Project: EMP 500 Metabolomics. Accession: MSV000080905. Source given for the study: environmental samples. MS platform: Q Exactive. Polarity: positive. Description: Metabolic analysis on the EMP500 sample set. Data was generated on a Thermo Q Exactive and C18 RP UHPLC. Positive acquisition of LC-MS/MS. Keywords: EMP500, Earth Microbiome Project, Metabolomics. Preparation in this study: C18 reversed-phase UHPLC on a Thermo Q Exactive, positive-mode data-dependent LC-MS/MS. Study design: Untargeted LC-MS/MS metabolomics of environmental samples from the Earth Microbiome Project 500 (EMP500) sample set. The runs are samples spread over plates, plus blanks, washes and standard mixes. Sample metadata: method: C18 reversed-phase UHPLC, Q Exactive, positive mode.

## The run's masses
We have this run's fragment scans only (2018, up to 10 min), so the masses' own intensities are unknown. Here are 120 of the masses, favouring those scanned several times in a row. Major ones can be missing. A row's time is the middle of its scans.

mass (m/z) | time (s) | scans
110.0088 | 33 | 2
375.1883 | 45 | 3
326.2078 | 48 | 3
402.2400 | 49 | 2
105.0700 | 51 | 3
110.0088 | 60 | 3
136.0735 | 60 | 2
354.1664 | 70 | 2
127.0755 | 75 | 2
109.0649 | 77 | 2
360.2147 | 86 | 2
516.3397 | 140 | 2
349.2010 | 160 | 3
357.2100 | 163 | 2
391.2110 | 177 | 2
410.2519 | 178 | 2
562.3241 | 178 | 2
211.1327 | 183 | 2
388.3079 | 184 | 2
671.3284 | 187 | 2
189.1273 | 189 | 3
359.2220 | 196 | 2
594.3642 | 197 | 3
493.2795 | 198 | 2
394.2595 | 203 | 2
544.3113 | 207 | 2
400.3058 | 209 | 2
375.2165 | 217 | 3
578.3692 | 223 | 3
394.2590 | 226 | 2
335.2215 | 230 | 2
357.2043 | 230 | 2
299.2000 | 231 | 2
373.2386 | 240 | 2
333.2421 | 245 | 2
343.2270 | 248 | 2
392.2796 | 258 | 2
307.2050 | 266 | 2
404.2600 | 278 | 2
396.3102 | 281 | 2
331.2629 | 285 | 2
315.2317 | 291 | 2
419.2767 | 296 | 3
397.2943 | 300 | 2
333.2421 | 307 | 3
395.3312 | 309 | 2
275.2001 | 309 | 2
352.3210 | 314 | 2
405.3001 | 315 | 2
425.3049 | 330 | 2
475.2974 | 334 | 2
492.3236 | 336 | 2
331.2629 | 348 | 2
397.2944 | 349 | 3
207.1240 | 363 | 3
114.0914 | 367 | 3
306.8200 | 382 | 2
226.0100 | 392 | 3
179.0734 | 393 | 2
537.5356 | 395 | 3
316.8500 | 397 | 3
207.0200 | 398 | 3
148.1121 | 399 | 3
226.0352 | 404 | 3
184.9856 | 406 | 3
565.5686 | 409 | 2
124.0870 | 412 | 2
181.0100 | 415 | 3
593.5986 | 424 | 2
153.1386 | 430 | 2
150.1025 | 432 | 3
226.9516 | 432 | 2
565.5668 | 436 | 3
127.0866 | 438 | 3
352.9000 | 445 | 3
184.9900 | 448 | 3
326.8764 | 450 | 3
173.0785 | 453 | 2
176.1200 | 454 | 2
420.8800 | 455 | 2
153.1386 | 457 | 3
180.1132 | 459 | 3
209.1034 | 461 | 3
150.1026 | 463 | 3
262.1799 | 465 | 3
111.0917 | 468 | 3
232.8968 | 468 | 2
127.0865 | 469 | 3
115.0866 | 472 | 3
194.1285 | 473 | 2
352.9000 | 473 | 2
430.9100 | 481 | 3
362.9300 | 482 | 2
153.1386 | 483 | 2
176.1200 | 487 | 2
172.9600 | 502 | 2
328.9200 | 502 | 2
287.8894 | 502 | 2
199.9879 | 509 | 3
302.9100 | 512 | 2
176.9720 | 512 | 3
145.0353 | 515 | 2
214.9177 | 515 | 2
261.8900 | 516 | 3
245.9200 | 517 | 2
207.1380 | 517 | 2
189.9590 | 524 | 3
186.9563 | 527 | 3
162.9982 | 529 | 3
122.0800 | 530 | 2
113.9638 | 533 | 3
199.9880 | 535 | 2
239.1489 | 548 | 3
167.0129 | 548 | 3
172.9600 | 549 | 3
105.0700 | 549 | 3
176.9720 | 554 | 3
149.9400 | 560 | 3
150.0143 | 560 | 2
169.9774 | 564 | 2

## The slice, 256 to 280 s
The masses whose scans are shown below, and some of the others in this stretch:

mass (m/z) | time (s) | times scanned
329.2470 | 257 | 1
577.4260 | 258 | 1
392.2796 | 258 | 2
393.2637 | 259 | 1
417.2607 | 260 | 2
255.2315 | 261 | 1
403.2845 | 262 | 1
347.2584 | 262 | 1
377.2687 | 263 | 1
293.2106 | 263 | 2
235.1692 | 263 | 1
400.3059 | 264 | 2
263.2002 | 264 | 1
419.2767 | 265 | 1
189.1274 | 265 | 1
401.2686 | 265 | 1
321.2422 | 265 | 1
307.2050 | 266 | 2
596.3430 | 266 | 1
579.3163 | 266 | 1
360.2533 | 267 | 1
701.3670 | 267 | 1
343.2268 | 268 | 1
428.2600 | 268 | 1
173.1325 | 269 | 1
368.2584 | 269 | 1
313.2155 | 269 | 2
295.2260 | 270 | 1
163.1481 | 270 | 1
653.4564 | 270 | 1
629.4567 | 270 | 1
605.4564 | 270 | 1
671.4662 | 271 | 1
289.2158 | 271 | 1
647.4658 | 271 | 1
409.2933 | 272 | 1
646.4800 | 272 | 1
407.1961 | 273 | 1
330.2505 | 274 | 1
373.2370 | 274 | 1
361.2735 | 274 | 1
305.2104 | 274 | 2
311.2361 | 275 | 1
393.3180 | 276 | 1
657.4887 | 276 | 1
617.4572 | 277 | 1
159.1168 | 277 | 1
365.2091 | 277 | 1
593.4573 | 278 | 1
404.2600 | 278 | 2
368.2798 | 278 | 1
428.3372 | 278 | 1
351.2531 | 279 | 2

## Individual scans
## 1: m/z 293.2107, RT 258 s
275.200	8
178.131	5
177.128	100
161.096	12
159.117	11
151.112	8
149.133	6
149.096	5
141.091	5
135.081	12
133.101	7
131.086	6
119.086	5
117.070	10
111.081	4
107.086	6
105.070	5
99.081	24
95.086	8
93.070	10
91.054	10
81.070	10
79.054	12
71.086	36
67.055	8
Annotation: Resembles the [M+H]+ spectrum of FA 18:3;O (m/z 295.2268); the precursor differs by -H2. That gives C18H28O3 ([M+H]+). Likely change: two fewer hydrogens (one more ring or double bond). Treat the relationship as a lead only.
Peak formulas, by exact mass: 275.200 C18H27O2+ (loss of H2O) | 177.128 C12H17O+ | 161.096 C11H13O+ | 159.117 C12H15+ | 151.112 C10H15O+ | 149.133 C11H17+ | 149.096 C10H13O+ | 141.091 C8H13O2+ | 135.081 C9H11O+ | 119.086 C9H11+ | 117.070 C9H9+ | 107.086 C8H11+ | 105.070 C8H9+ | 99.081 C6H11O+ | 95.086 C7H11+ | 93.070 C7H9+ | 91.054 C7H7+ | 81.070 C6H9+ | 79.054 C6H7+ | 71.086 C5H11+ | 67.055 C5H7+

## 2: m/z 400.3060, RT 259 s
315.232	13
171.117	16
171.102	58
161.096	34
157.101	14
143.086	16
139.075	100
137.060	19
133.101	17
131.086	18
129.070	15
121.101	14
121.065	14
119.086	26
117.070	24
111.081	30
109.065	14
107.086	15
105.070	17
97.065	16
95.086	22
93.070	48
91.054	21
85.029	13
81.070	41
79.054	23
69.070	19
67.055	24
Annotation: Ion C22H42NO5+, likely [M+NH4]+ of C22H38O5; structure open.
Peak formulas, by exact mass: 315.232 C21H31O2+ | 171.117 C13H15+ | 171.102 C9H15O3+ | 161.096 C11H13O+ | 157.101 C12H13+ | 143.086 C11H11+ | 139.075 C8H11O2+ | 137.060 C8H9O2+ | 129.070 C10H9+ | 121.065 C8H9O+ | 119.086 C9H11+ | 117.070 C9H9+ | 111.081 C7H11O+ | 109.065 C7H9O+ | 107.086 C8H11+ | 105.070 C8H9+ | 97.065 C6H9O+ | 95.086 C7H11+ | 93.070 C7H9+ | 91.054 C7H7+ | 85.029 C4H5O2+ | 81.070 C6H9+ | 79.054 C6H7+ | 69.070 C5H9+ | 67.055 C5H7+

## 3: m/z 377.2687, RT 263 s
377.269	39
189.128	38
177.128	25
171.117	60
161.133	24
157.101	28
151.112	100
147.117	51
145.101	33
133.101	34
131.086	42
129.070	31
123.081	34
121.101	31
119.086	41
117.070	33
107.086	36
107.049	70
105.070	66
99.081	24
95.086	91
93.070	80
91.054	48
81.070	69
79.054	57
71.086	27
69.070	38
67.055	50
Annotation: Level 3: related to the [M+H]+ ion of Corticosterone, CC12CCC(=O)C=C1CCC1C2C(O)CC2(C)C(C(=O)CO)CCC12, with +C2H6 (+30.0470 Da). That gives C23H36O4 ([M+H]+). The formula is firmer than the structure.
Peak formulas, by exact mass: 377.269 C23H37O4+ (precursor) | 177.128 C12H17O+ | 171.117 C13H15+ | 161.133 C12H17+ | 157.101 C12H13+ | 151.112 C10H15O+ | 147.117 C11H15+ | 129.070 C10H9+ | 123.081 C8H11O+ | 119.086 C9H11+ | 117.070 C9H9+ | 107.086 C8H11+ | 107.049 C7H7O+ | 105.070 C8H9+ | 99.081 C6H11O+ | 95.086 C7H11+ | 93.070 C7H9+ | 91.054 C7H7+ | 81.070 C6H9+ | 79.054 C6H7+ | 69.070 C5H9+ | 67.055 C5H7+

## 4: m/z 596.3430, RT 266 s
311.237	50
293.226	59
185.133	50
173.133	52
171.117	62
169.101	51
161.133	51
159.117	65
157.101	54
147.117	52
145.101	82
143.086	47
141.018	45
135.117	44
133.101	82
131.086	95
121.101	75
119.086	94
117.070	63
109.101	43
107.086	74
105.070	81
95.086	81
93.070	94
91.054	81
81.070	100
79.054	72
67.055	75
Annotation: Ion C31H50NO10+, likely [M+NH4]+ of C31H46O10; structure open.
Peak formulas, by exact mass: 311.237 C22H31O+ | 293.226 C22H29+ | 185.133 C14H17+ | 173.133 C13H17+ | 171.117 C13H15+ | 169.101 C13H13+ | 161.133 C12H17+ | 159.117 C12H15+ | 157.101 C12H13+ | 147.117 C11H15+ | 143.086 C11H11+ | 141.018 C6H5O4+ | 135.117 C10H15+ | 119.086 C9H11+ | 117.070 C9H9+ | 109.101 C8H13+ | 107.086 C8H11+ | 105.070 C8H9+ | 95.086 C7H11+ | 93.070 C7H9+ | 91.054 C7H7+ | 81.070 C6H9+ | 79.054 C6H7+ | 67.055 C5H7+

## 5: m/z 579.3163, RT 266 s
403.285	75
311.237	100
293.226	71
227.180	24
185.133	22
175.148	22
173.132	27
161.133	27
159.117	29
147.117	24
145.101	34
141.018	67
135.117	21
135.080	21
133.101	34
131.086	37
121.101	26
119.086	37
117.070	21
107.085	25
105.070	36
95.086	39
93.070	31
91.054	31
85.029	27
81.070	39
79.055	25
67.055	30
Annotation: Appears at about the same time as scan 4, and together they fit one molecule, C31H46O10, as [M+NH4]+ there and [M+H]+ here. So this ion is probably C31H47O10+.
Peak formulas, by exact mass: 403.285 C25H39O4+ | 311.237 C22H31O+ | 293.226 C22H29+ | 227.180 C17H23+ | 185.133 C14H17+ | 175.148 C13H19+ | 173.132 C13H17+ | 161.133 C12H17+ | 159.117 C12H15+ | 147.117 C11H15+ | 141.018 C6H5O4+ | 135.117 C10H15+ | 135.080 C9H11O+ | 119.086 C9H11+ | 117.070 C9H9+ | 107.085 C8H11+ | 105.070 C8H9+ | 95.086 C7H11+ | 93.070 C7H9+ | 91.054 C7H7+ | 85.029 C4H5O2+ | 81.070 C6H9+ | 79.055 C6H7+ | 67.055 C5H7+

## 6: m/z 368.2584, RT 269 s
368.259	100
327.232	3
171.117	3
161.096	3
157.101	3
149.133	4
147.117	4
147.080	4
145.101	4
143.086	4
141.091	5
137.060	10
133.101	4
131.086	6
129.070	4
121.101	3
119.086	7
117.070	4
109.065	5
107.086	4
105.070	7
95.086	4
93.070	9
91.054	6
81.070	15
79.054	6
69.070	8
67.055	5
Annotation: Composition C24H34NO2+; not identified further.
Peak formulas, by exact mass: 368.259 C24H34NO2+ (precursor) | 327.232 C22H31O2+ (loss of C2H3N) | 171.117 C13H15+ | 161.096 C11H13O+ | 157.101 C12H13+ | 149.133 C11H17+ | 147.117 C11H15+ | 147.080 C10H11O+ | 143.086 C11H11+ | 141.091 C8H13O2+ | 137.060 C8H9O2+ | 129.070 C10H9+ | 119.086 C9H11+ | 117.070 C9H9+ | 109.065 C7H9O+ | 107.086 C8H11+ | 105.070 C8H9+ | 95.086 C7H11+ | 93.070 C7H9+ | 91.054 C7H7+ | 81.070 C6H9+ | 79.054 C6H7+ | 69.070 C5H9+ | 67.055 C5H7+

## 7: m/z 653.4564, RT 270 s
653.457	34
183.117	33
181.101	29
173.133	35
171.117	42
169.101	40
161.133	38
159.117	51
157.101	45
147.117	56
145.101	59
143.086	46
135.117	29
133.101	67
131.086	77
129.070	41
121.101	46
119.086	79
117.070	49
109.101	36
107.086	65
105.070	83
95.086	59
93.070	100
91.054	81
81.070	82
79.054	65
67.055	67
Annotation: Small ions: 173.133 C13H17+, 171.117 C13H15+, 169.101 C13H13+, 161.133 C12H17+, 159.117 C12H15+, 157.101 C12H13+, 147.117 C11H15+, 143.086 C11H11+, 135.117 C10H15+, 129.070 C10H9+, 119.086 C9H11+, 117.070 C9H9+, 109.101 C8H13+, 107.086 C8H11+, 105.070 C8H9+, 95.086 C7H11+, 93.070 C7H9+, 91.054 C7H7+, 81.070 C6H9+, 79.054 C6H7+, 67.055 C5H7+. Possible markers: 91.054 (benzyl or tropylium). Formula candidates: C44H61O4+, score 0.43. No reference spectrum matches.

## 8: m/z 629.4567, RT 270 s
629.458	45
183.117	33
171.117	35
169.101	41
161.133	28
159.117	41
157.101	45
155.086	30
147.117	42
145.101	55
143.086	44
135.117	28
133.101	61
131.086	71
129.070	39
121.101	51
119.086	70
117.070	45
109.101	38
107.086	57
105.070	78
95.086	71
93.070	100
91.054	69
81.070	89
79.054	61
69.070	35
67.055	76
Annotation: Small ions: 171.117 C13H15+, 169.101 C13H13+, 161.133 C12H17+, 159.117 C12H15+, 157.101 C12H13+, 155.086 C12H11+, 147.117 C11H15+, 143.086 C11H11+, 135.117 C10H15+, 129.070 C10H9+, 119.086 C9H11+, 117.070 C9H9+, 109.101 C8H13+, 107.086 C8H11+, 105.070 C8H9+, 95.086 C7H11+, 93.070 C7H9+, 91.054 C7H7+, 81.070 C6H9+, 79.054 C6H7+, 69.070 C5H9+, 67.055 C5H7+. Possible markers: 91.054 (benzyl or tropylium). Formula candidates: C42H61O4+, score 0.48. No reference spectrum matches.

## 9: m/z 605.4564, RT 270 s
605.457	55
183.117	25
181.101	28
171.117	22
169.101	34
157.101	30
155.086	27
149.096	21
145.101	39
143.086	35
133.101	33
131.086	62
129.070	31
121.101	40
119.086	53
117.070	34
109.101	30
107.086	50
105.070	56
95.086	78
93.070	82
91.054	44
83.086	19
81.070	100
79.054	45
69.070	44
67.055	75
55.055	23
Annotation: Best ion formula, uncertain: C40H61O4+.
Peak formulas, by exact mass: 605.457 C40H61O4+ (precursor) | 183.117 C14H15+ | 181.101 C14H13+ | 171.117 C13H15+ | 169.101 C13H13+ | 157.101 C12H13+ | 155.086 C12H11+ | 149.096 C10H13O+ | 143.086 C11H11+ | 129.070 C10H9+ | 119.086 C9H11+ | 117.070 C9H9+ | 109.101 C8H13+ | 107.086 C8H11+ | 105.070 C8H9+ | 95.086 C7H11+ | 93.070 C7H9+ | 91.054 C7H7+ | 83.086 C6H11+ | 81.070 C6H9+ | 79.054 C6H7+ | 69.070 C5H9+ | 67.055 C5H7+ | 55.055 C4H7+

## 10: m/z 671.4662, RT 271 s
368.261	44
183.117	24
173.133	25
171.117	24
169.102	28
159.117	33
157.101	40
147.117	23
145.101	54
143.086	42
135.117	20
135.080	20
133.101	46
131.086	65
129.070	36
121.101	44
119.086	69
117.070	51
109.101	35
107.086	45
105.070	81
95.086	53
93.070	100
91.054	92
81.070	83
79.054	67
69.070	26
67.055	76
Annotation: Small ions: 173.133 C13H17+, 171.117 C13H15+, 169.102 C13H13+, 159.117 C12H15+, 157.101 C12H13+, 147.117 C11H15+, 143.086 C11H11+, 135.117 C10H15+, 129.070 C10H9+, 119.086 C9H11+, 117.070 C9H9+, 109.101 C8H13+, 107.086 C8H11+, 105.070 C8H9+, 95.086 C7H11+, 93.070 C7H9+, 91.054 C7H7+, 81.070 C6H9+, 79.054 C6H7+, 69.070 C5H9+, 67.055 C5H7+. Possible markers: 91.054 (benzyl or tropylium). Formula candidates: C44H63O5+, score 0.41. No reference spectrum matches.

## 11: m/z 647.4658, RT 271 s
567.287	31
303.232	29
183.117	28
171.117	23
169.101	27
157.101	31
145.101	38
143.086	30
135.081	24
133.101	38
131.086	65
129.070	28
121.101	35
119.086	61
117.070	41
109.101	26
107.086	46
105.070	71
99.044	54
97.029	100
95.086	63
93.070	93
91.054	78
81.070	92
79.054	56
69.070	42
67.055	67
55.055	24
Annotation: Small ions: 171.117 C13H15+, 169.101 C13H13+, 157.101 C12H13+, 143.086 C11H11+, 129.070 C10H9+, 119.086 C9H11+, 117.070 C9H9+, 109.101 C8H13+, 107.086 C8H11+, 105.070 C8H9+, 95.086 C7H11+, 93.070 C7H9+, 91.054 C7H7+, 81.070 C6H9+, 79.054 C6H7+, 69.070 C5H9+, 67.055 C5H7+, 55.055 C4H7+. Possible markers: 91.054 (benzyl or tropylium). Formula candidates: C35H68O8P+, score 0.45; C42H63O5+, score 0.24. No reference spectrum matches.

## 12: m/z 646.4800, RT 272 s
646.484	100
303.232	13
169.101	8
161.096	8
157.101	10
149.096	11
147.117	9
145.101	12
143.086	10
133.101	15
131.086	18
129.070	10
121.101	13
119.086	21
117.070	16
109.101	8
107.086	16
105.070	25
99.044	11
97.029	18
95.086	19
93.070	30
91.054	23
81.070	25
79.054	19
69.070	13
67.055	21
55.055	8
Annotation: Formula candidates: C35H69NO7P+, score 0.60. If right, neutral C35H68NO7P, [M+H]+. Under C35H69NO7P+: fragments: 303.232 C20H31O2+, 169.101 C13H13+, 161.096 C11H13O+, 157.101 C12H13+, 149.096 C10H13O+, 147.117 C11H15+, 143.086 C11H11+, 129.070 C10H9+, 119.086 C9H11+, 117.070 C9H9+, 109.101 C8H13+, 107.086 C8H11+, 105.070 C8H9+, 99.044 C5H7O2+, 97.029 C5H5O2+, 95.086 C7H11+, 93.070 C7H9+, 91.054 C7H7+, 81.070 C6H9+, 79.054 C6H7+, 69.070 C5H9+, 67.055 C5H7+, 55.055 C4H7+. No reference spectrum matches.

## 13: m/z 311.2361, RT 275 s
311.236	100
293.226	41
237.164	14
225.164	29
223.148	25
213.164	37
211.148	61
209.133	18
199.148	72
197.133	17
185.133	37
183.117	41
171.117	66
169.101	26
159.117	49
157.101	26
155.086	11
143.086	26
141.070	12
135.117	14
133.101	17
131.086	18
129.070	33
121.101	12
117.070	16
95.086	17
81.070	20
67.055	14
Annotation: Composition C22H31O+; not identified further.
Peak formulas, by exact mass: 311.236 C22H31O+ (precursor) | 293.226 C22H29+ (loss of H2O) | 237.164 C18H21+ (loss of C4H10O) | 225.164 C17H21+ (loss of C5H10O) | 223.148 C17H19+ (loss of C5H12O) | 213.164 C16H21+ (loss of C6H10O) | 211.148 C16H19+ | 209.133 C16H17+ | 199.148 C15H19+ | 197.133 C15H17+ | 185.133 C14H17+ | 183.117 C14H15+ | 171.117 C13H15+ | 169.101 C13H13+ | 159.117 C12H15+ | 157.101 C12H13+ | 155.086 C12H11+ | 143.086 C11H11+ | 141.070 C11H9+ | 135.117 C10H15+ | 129.070 C10H9+ | 117.070 C9H9+ | 95.086 C7H11+ | 81.070 C6H9+ | 67.055 C5H7+

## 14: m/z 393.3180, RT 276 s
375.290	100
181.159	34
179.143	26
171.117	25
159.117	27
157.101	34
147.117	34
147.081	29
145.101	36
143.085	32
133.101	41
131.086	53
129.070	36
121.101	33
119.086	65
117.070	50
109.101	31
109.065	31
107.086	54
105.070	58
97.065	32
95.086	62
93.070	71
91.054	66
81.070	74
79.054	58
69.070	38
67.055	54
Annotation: Small ions: 171.117 C13H15+, 159.117 C12H15+, 157.101 C12H13+, 147.117 C11H15+, 143.085 C11H11+, 129.070 C10H9+, 119.086 C9H11+, 117.070 C9H9+, 109.101 C8H13+, 107.086 C8H11+, 105.070 C8H9+, 95.086 C7H11+, 93.070 C7H9+, 91.054 C7H7+, 81.070 C6H9+, 79.054 C6H7+, 69.070 C5H9+, 67.055 C5H7+. Possible markers: 91.054 (benzyl or tropylium). No formula scored well. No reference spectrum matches.

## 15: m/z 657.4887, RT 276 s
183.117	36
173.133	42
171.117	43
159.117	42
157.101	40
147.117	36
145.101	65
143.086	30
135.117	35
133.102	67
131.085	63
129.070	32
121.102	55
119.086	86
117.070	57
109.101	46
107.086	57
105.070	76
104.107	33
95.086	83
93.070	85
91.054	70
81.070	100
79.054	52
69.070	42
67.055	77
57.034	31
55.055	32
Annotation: Best ion formula, uncertain: C44H65O4+.
Peak formulas, by exact mass: 183.117 C14H15+ | 173.133 C13H17+ | 171.117 C13H15+ | 159.117 C12H15+ | 157.101 C12H13+ | 147.117 C11H15+ | 143.086 C11H11+ | 135.117 C10H15+ | 129.070 C10H9+ | 119.086 C9H11+ | 117.070 C9H9+ | 109.101 C8H13+ | 107.086 C8H11+ | 105.070 C8H9+ | 95.086 C7H11+ | 93.070 C7H9+ | 91.054 C7H7+ | 81.070 C6H9+ | 79.054 C6H7+ | 69.070 C5H9+ | 67.055 C5H7+ | 57.034 C3H5O+ | 55.055 C4H7+

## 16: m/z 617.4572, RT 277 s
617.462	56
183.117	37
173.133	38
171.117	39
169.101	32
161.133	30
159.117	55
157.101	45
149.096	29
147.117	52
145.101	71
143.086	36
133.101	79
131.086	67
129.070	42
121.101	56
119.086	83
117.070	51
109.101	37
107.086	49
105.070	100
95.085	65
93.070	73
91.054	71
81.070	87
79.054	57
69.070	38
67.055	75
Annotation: Small ions: 173.133 C13H17+, 171.117 C13H15+, 169.101 C13H13+, 161.133 C12H17+, 159.117 C12H15+, 157.101 C12H13+, 149.096 C10H13O+, 147.117 C11H15+, 143.086 C11H11+, 129.070 C10H9+, 119.086 C9H11+, 117.070 C9H9+, 109.101 C8H13+, 107.086 C8H11+, 105.070 C8H9+, 95.085 C7H11+, 93.070 C7H9+, 91.054 C7H7+, 81.070 C6H9+, 79.054 C6H7+, 69.070 C5H9+, 67.055 C5H7+. Possible markers: 91.054 (benzyl or tropylium). Formula candidates: C41H61O4+, score 0.46. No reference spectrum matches.

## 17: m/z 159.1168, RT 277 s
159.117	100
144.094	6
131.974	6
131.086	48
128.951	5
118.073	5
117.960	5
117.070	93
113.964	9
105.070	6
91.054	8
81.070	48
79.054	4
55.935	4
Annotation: Composition C12H15+; not identified further.
Peak formulas, by exact mass: 159.117 C12H15+ (precursor) | 117.070 C9H9+ (loss of C3H6) | 105.070 C8H9+ (loss of C4H6) | 91.054 C7H7+ (loss of C5H8) | 81.070 C6H9+ (loss of C6H6) | 79.054 C6H7+ (loss of C6H8)

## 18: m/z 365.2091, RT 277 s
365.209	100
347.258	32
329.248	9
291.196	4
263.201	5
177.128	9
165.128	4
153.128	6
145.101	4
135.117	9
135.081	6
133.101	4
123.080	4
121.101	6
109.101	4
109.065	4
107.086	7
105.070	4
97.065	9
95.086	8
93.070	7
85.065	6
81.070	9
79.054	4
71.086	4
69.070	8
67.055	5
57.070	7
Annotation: Best ion formula, uncertain: C22H30NaO3+. Another ion of the same compound would help confirm this.
Peak formulas, by exact mass: 365.209 C22H30NaO3+ (precursor) | 291.196 C18H27O3+ (loss of C4H3Na) | 263.201 C17H27O2+ | 177.128 C12H17O+ | 165.128 C11H17O+ | 153.128 C10H17O+ | 135.117 C10H15+ | 135.081 C9H11O+ | 123.080 C8H11O+ | 109.101 C8H13+ | 109.065 C7H9O+ | 107.086 C8H11+ | 105.070 C8H9+ | 97.065 C6H9O+ | 95.086 C7H11+ | 93.070 C7H9+ | 85.065 C5H9O+ | 81.070 C6H9+ | 79.054 C6H7+ | 71.086 C5H11+ | 69.070 C5H9+ | 67.055 C5H7+ | 57.070 C4H9+

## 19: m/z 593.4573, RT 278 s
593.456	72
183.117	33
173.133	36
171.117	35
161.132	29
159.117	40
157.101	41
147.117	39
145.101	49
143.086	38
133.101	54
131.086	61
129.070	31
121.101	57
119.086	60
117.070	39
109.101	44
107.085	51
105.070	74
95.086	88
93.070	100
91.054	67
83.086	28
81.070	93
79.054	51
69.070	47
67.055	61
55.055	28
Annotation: Ion C39H61O4+, likely [M+H-H2O]+ of C39H62O5; structure open.
Peak formulas, by exact mass: 593.456 C39H61O4+ (precursor) | 183.117 C14H15+ | 173.133 C13H17+ | 171.117 C13H15+ | 161.132 C12H17+ | 159.117 C12H15+ | 157.101 C12H13+ | 147.117 C11H15+ | 143.086 C11H11+ | 129.070 C10H9+ | 119.086 C9H11+ | 117.070 C9H9+ | 109.101 C8H13+ | 107.085 C8H11+ | 105.070 C8H9+ | 95.086 C7H11+ | 93.070 C7H9+ | 91.054 C7H7+ | 83.086 C6H11+ | 81.070 C6H9+ | 79.054 C6H7+ | 69.070 C5H9+ | 67.055 C5H7+ | 55.055 C4H7+

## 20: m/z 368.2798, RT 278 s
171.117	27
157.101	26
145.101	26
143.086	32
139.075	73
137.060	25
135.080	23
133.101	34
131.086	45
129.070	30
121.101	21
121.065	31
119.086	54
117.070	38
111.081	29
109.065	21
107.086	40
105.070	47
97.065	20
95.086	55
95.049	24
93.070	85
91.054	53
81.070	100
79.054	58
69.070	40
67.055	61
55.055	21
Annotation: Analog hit: 7-hydroxy-1,4a-dimethyl-9-oxo-7-propan-2-yl-2,3,4,4b,5,6,10,10a-octahydrophenanthrene-1-carboxylic acid | CC(C)C1(O)C=C2C(=O)CC3C(C)(C(=O)O)CCCC3(C)C2CC1 | [M+NH4]+ | delta +16.0313 | +CH4. Formula C21H34O4, [M+NH4]+. The link is tentative.
Peak formulas, by exact mass: 171.117 C13H15+ | 157.101 C12H13+ | 143.086 C11H11+ | 135.080 C9H11O+ | 129.070 C10H9+ | 121.065 C8H9O+ | 119.086 C9H11+ | 117.070 C9H9+ | 111.081 C7H11O+ | 109.065 C7H9O+ | 107.086 C8H11+ | 105.070 C8H9+ | 97.065 C6H9O+ | 95.086 C7H11+ | 95.049 C6H7O+ | 93.070 C7H9+ | 91.054 C7H7+ | 81.070 C6H9+ | 79.054 C6H7+ | 69.070 C5H9+ | 67.055 C5H7+ | 55.055 C4H7+

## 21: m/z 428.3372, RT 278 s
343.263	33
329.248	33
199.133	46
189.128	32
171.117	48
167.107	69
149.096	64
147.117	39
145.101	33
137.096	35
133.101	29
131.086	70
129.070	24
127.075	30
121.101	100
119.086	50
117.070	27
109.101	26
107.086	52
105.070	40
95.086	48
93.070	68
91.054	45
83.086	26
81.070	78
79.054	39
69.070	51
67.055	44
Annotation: Ion C24H46NO5+, likely [M+NH4]+ of C24H42O5; structure open.
Peak formulas, by exact mass: 343.263 C23H35O2+ | 329.248 C22H33O2+ | 199.133 C11H19O3+ | 189.128 C13H17O+ | 171.117 C13H15+ | 167.107 C10H15O2+ | 149.096 C10H13O+ | 147.117 C11H15+ | 137.096 C9H13O+ | 129.070 C10H9+ | 127.075 C7H11O2+ | 119.086 C9H11+ | 117.070 C9H9+ | 109.101 C8H13+ | 107.086 C8H11+ | 105.070 C8H9+ | 95.086 C7H11+ | 93.070 C7H9+ | 91.054 C7H7+ | 83.086 C6H11+ | 81.070 C6H9+ | 79.054 C6H7+ | 69.070 C5H9+ | 67.055 C5H7+

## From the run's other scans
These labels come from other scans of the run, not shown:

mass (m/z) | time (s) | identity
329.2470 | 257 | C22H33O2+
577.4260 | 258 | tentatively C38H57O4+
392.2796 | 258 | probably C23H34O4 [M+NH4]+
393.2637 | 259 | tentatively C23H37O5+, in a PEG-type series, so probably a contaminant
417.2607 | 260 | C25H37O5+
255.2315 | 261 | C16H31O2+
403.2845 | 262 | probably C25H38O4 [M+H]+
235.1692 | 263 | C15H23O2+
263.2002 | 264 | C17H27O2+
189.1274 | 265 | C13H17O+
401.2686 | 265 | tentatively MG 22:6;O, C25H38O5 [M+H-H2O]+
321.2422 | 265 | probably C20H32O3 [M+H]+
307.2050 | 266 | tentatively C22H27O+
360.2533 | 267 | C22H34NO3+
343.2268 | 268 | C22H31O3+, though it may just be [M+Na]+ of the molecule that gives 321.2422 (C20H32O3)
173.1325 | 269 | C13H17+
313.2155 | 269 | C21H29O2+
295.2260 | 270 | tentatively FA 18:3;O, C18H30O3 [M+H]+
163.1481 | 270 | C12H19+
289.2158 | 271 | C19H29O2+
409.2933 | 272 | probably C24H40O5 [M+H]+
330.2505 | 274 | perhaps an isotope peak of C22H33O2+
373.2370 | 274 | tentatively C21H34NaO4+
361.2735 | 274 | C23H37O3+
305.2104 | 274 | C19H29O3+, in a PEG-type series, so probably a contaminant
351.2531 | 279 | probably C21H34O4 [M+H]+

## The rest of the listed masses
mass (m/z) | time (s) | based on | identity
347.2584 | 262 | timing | probably [M+H-2H2O]+ of the molecule that gives 400.3059 (C22H38O5)
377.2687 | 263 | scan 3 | probably C23H36O4 [M+H]+
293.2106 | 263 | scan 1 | probably C18H28O3 [M+H]+
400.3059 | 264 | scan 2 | probably C22H38O5 [M+NH4]+
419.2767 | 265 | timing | probably [M+H]+ of the molecule that gives 401.2686 (tentatively MG 22:6;O)
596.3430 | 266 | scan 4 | probably C31H46O10 [M+NH4]+
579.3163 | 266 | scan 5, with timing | probably [M+H]+ of the molecule that gives 596.3430 (C31H46O10)
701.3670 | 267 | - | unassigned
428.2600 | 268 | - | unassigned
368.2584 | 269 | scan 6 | C24H34NO2+
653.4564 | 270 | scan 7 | unassigned
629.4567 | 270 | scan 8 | unassigned
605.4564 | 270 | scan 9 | tentatively C40H61O4+
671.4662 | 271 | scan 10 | unassigned
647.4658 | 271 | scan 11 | unassigned
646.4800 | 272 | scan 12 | unassigned
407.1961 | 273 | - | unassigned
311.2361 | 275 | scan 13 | C22H31O+
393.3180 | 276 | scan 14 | unassigned
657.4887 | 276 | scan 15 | tentatively C44H65O4+
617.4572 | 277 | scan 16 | unassigned
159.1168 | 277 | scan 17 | C12H15+
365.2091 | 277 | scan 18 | tentatively C22H30NaO3+
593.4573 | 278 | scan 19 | probably C39H62O5 [M+H-H2O]+
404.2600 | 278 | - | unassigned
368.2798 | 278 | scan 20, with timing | probably [M+NH4]+ of the molecule that gives 351.2531 (C21H34O4)
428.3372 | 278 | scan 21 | probably C24H42O5 [M+NH4]+

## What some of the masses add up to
- At 264 s, 2 masses probably come from one molecule, C22H38O5: 400.3059 [M+NH4]+ and 347.2584 [M+H-2H2O]+.
- At 265 s, 2 masses probably come from one molecule, tentatively MG 22:6;O (C25H38O5): 401.2686 [M+H-H2O]+ and 419.2767 [M+H]+.
- At 266 s, 2 masses probably come from one molecule, C31H46O10: 596.3430 [M+NH4]+ and 579.3163 [M+H]+.
- At 279 s, 2 masses probably come from one molecule, C21H34O4: 351.2531 [M+H]+ and 368.2798 [M+NH4]+.